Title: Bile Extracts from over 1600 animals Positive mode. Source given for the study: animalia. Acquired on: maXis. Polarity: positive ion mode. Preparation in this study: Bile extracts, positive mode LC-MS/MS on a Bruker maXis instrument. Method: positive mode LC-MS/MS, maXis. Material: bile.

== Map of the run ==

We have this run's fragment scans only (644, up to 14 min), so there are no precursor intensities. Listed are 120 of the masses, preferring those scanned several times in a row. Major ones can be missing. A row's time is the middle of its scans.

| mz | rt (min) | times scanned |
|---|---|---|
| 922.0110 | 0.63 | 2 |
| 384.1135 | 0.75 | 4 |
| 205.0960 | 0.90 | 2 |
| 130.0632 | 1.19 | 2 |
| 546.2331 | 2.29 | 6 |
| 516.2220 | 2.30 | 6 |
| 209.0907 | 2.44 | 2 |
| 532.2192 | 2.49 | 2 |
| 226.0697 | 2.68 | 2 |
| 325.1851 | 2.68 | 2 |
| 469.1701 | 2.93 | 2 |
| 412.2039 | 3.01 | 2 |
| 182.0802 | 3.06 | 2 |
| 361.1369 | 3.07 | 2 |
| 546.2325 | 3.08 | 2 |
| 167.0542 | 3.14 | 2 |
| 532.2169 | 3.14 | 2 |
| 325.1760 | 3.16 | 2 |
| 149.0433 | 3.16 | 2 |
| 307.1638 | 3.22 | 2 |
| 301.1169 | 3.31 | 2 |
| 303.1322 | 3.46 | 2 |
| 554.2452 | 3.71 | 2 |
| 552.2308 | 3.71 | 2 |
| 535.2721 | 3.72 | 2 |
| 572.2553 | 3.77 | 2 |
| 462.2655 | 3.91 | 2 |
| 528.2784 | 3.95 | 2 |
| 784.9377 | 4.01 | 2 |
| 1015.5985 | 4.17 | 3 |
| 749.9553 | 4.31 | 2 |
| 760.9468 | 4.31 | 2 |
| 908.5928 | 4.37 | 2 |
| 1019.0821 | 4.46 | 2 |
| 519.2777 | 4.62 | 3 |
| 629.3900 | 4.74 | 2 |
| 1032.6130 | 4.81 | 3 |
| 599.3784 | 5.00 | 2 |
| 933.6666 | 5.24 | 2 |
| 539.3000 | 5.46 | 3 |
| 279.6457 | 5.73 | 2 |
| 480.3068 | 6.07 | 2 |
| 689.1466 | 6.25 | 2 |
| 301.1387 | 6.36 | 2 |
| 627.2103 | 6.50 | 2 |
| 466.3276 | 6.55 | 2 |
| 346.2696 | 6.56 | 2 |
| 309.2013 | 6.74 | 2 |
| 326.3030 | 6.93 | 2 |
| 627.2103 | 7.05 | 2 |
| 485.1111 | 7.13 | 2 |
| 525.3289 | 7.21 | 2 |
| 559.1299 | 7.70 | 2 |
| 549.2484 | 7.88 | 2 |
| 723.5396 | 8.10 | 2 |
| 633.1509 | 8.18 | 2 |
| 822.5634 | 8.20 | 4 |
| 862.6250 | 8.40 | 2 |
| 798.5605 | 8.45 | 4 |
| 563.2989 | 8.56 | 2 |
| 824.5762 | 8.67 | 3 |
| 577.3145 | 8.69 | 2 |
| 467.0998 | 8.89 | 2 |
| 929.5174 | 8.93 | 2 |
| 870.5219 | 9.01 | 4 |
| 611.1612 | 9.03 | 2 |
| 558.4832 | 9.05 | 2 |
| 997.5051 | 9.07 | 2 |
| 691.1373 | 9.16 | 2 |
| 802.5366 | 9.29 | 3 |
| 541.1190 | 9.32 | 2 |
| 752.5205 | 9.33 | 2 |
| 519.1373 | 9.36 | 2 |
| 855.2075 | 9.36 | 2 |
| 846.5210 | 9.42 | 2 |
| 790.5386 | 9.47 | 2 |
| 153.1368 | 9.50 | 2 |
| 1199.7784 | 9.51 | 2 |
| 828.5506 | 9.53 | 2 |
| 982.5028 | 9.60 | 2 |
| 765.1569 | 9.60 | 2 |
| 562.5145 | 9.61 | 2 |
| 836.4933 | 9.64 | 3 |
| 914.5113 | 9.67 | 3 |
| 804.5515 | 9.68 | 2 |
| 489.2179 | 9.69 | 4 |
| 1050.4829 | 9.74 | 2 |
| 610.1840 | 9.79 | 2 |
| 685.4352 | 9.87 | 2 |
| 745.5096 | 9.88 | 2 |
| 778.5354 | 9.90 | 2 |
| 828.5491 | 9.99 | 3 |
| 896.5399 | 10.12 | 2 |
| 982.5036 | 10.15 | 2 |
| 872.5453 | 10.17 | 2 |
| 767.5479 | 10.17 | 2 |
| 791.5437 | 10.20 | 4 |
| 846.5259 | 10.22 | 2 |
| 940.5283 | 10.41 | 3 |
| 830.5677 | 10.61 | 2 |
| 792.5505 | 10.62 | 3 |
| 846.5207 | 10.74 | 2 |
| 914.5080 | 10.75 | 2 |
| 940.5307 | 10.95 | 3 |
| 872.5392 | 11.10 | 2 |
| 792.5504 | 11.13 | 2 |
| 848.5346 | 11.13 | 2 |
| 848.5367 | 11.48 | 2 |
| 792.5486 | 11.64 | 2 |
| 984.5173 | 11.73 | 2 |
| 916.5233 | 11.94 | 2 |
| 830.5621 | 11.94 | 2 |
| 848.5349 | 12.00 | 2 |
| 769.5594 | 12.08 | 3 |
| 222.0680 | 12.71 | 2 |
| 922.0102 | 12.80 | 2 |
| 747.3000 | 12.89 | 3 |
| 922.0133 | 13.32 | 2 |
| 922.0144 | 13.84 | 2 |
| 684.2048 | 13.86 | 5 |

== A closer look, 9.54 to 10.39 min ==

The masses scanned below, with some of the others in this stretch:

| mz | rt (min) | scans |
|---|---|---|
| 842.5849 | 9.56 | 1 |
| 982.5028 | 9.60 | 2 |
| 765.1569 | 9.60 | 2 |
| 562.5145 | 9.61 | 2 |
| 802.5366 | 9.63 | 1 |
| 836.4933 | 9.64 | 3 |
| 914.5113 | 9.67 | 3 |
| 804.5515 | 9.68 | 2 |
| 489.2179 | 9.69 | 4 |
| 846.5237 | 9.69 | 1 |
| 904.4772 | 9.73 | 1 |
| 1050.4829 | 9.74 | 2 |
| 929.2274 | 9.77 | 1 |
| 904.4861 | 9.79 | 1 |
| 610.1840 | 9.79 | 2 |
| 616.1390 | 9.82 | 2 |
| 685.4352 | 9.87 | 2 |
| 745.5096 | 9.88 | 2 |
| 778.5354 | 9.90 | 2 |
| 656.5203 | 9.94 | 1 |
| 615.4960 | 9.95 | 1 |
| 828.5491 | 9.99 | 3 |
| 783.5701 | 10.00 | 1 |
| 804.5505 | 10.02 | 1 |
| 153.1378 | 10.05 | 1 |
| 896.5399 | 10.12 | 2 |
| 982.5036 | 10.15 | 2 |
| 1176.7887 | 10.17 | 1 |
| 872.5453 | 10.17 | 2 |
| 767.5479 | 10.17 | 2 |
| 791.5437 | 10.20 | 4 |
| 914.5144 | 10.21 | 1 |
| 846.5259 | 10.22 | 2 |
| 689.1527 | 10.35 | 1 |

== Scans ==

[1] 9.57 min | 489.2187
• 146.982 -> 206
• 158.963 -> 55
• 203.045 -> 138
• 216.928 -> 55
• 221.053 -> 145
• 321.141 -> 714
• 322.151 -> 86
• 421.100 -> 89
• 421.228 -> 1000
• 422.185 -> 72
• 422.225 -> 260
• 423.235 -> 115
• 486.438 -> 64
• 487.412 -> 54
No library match. Formula candidates: C21H39NaO9P+ 0.12.

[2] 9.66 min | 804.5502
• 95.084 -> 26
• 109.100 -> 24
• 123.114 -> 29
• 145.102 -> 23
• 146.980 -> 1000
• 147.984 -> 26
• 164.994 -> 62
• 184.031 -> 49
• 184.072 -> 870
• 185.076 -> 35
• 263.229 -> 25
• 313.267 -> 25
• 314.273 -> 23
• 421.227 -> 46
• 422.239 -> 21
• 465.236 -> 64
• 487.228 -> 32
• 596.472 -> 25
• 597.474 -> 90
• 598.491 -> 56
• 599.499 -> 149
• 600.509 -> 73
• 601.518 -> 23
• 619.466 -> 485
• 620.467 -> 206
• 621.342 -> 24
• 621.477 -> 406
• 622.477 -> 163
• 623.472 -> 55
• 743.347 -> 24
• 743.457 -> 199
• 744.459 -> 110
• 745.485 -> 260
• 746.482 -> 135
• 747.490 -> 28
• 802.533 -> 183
Ion formula probably C46H79NO8P+. Class: Glycerophospholipids.

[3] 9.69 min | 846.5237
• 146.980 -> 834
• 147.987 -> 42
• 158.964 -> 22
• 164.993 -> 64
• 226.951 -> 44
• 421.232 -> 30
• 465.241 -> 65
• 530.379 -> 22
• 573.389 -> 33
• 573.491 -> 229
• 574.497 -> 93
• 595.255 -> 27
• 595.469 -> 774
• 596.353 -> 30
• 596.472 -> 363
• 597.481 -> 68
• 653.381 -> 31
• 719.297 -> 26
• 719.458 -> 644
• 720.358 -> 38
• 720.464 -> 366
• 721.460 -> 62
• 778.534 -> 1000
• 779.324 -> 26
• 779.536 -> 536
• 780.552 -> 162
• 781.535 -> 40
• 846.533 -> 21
Ion formula probably C45H78NNaO10P+. Another ion of the same compound would help confirm this.

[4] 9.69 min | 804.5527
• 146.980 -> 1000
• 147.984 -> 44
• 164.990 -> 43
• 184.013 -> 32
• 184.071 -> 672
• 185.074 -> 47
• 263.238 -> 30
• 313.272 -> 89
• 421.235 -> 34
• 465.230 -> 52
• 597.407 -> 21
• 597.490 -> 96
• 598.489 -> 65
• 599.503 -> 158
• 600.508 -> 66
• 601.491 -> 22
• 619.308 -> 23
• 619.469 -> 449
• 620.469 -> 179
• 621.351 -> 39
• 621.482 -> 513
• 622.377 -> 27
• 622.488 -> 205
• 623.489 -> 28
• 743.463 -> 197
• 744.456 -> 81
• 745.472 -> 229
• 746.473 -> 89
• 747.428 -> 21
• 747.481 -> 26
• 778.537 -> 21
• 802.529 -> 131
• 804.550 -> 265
Tentatively the lipid PC 36:4 (C44H80NO8P, [M+Na]+).

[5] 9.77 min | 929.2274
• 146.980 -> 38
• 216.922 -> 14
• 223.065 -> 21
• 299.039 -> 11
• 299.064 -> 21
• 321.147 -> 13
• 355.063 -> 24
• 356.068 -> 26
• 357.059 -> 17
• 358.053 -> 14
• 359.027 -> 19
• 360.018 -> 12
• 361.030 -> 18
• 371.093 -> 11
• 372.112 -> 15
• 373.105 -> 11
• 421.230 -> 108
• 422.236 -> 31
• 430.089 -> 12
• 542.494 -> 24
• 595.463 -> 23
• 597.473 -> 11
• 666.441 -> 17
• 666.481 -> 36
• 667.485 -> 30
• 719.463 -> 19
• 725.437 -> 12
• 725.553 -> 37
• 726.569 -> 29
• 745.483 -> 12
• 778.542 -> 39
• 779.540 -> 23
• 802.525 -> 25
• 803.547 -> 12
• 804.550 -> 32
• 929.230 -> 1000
Likely siloxane background ion. This scan alone may not settle the call.

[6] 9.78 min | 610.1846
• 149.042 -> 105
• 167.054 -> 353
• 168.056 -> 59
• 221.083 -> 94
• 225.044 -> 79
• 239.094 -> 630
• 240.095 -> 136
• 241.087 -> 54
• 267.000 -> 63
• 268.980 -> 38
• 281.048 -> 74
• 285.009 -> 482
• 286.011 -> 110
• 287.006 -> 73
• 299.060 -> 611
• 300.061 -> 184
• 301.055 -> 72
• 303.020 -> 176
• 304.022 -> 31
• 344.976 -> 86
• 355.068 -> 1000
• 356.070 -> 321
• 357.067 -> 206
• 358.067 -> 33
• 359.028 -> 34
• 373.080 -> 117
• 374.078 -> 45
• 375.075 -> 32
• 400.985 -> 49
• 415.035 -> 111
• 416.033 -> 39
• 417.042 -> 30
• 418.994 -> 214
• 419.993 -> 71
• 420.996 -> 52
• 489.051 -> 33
Likely siloxane background ion.

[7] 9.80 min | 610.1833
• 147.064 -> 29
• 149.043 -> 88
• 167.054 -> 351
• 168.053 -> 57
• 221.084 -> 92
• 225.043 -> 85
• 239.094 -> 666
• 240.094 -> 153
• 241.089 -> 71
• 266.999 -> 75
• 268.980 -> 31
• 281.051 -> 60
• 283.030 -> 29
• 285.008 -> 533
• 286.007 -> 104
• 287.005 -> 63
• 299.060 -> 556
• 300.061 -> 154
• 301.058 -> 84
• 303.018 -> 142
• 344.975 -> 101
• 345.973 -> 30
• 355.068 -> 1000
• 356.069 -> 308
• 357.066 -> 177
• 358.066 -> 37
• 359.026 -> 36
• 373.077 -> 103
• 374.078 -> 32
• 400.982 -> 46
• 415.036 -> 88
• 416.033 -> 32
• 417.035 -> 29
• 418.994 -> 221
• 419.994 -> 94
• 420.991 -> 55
Likely siloxane background ion.

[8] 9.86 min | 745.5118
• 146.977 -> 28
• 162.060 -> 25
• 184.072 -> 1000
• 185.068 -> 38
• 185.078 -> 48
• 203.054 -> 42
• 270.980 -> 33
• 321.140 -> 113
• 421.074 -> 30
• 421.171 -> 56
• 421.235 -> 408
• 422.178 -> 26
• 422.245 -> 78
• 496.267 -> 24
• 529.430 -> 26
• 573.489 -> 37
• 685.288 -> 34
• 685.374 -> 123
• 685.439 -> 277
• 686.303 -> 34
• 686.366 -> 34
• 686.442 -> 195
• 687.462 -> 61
Ion formula probably C39H74N2O9P+. This scan alone may not settle the call.

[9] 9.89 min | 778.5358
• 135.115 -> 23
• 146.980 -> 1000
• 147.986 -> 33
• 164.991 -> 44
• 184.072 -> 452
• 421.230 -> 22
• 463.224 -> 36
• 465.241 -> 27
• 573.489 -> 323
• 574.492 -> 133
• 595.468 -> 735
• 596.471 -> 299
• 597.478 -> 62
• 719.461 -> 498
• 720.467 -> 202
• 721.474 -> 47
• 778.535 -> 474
Likely formula C42H78NO8P ([M+Na]+, ion C42H78NNaO8P+). Class: Glycerophospholipids.

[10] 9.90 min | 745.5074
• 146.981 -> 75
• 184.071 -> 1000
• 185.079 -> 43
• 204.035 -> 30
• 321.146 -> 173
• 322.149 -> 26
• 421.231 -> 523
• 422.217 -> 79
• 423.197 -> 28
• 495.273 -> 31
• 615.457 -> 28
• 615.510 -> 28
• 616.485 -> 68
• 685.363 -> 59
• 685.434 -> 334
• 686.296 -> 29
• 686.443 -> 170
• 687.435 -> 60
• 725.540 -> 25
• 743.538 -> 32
Ion formula probably C39H74N2O9P+. This scan alone may not settle the call.

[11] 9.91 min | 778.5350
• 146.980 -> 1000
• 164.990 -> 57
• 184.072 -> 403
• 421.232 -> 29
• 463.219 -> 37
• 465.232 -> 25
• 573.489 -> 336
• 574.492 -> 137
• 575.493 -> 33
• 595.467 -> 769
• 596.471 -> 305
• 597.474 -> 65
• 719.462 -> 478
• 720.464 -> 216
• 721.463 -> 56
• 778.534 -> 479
Likely formula C42H78NO8P ([M+Na]+, ion C42H78NNaO8P+). Class: Glycerophospholipids.

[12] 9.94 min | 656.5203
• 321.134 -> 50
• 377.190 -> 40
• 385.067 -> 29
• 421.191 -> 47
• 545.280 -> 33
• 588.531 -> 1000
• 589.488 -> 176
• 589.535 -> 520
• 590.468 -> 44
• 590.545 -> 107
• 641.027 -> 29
Likely inorganic or metal-containing ion.

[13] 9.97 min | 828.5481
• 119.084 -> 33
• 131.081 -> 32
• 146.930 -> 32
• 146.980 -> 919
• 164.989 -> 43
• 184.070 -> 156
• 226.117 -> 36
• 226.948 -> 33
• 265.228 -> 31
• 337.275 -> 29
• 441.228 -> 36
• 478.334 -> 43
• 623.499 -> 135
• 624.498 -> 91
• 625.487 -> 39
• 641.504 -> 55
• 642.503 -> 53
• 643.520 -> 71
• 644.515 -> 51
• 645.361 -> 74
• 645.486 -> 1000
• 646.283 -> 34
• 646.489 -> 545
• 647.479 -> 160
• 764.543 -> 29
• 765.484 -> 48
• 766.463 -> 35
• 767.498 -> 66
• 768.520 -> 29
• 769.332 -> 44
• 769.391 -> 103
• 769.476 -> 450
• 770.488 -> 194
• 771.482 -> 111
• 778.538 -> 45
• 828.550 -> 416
The ion is C46H80NNaO8P+. Class: Glycerophospholipids.

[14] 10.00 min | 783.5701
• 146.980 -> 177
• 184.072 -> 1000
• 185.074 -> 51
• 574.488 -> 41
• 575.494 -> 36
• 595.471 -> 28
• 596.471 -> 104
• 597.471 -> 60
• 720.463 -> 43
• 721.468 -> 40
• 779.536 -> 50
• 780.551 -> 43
Ion formula probably C42H82NNaO8P+. The selected precursor is its M+1 isotope peak.

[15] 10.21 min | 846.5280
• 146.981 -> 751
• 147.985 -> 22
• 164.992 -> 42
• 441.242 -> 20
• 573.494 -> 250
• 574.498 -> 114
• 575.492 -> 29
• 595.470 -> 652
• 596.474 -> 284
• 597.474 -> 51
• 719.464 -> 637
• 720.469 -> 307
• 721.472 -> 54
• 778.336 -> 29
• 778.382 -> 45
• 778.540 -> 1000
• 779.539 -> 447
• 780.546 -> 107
Ion formula probably C45H78NNaO10P+. Another ion of the same compound would help confirm this.

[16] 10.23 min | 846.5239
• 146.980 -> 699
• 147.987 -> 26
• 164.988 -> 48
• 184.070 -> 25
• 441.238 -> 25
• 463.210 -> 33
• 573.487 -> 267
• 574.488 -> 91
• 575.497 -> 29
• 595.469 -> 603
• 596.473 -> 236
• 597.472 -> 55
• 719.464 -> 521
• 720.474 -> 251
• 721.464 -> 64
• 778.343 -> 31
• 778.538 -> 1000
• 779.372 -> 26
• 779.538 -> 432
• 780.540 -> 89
Ion formula probably C45H78NNaO10P+. Another ion of the same compound would help confirm this.

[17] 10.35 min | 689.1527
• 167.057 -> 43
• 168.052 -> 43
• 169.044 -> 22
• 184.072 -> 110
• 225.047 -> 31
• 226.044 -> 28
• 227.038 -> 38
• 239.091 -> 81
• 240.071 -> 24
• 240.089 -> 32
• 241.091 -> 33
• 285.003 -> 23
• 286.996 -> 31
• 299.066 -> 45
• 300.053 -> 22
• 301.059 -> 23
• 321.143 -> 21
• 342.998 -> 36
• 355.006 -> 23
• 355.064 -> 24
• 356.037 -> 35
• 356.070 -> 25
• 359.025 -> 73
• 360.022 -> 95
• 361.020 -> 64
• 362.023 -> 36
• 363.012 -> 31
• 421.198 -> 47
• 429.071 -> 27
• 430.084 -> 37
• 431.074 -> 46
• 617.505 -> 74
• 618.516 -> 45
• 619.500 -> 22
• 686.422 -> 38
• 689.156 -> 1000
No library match. Formula candidates: C22H34N4O19P+ 0.09.

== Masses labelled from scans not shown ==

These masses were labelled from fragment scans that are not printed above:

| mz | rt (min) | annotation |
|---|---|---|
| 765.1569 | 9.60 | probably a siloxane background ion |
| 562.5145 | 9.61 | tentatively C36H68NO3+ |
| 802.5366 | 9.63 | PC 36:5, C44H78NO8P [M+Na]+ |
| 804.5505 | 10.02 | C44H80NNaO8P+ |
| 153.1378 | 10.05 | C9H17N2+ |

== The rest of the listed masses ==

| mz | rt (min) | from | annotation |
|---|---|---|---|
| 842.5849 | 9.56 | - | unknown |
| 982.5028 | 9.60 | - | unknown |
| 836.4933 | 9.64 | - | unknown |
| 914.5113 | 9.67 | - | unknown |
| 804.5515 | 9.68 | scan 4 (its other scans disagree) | tentatively PC 36:4, C44H80NO8P [M+Na]+ |
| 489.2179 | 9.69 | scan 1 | unknown |
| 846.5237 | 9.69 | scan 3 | tentatively C45H78NNaO10P+ |
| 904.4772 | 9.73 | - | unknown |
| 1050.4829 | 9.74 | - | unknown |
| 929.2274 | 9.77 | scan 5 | probably a siloxane background ion |
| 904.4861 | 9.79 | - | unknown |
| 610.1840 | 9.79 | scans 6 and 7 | probably a siloxane background ion |
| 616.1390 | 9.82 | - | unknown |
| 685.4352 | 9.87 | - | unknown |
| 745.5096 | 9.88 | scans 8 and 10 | tentatively C39H74N2O9P+ |
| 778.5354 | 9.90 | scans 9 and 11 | probably C42H78NO8P [M+Na]+ |
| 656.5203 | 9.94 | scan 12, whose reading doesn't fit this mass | unknown |
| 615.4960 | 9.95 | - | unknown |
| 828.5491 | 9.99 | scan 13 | C46H80NNaO8P+ |
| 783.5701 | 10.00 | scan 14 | perhaps an isotope peak of C42H82NNaO8P+ |
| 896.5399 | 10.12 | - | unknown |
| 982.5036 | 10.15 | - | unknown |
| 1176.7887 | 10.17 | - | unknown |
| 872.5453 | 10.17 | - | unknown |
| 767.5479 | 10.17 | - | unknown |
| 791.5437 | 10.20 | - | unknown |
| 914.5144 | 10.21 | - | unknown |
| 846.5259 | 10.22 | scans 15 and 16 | tentatively C45H78NNaO10P+ |
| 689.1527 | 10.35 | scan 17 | unknown |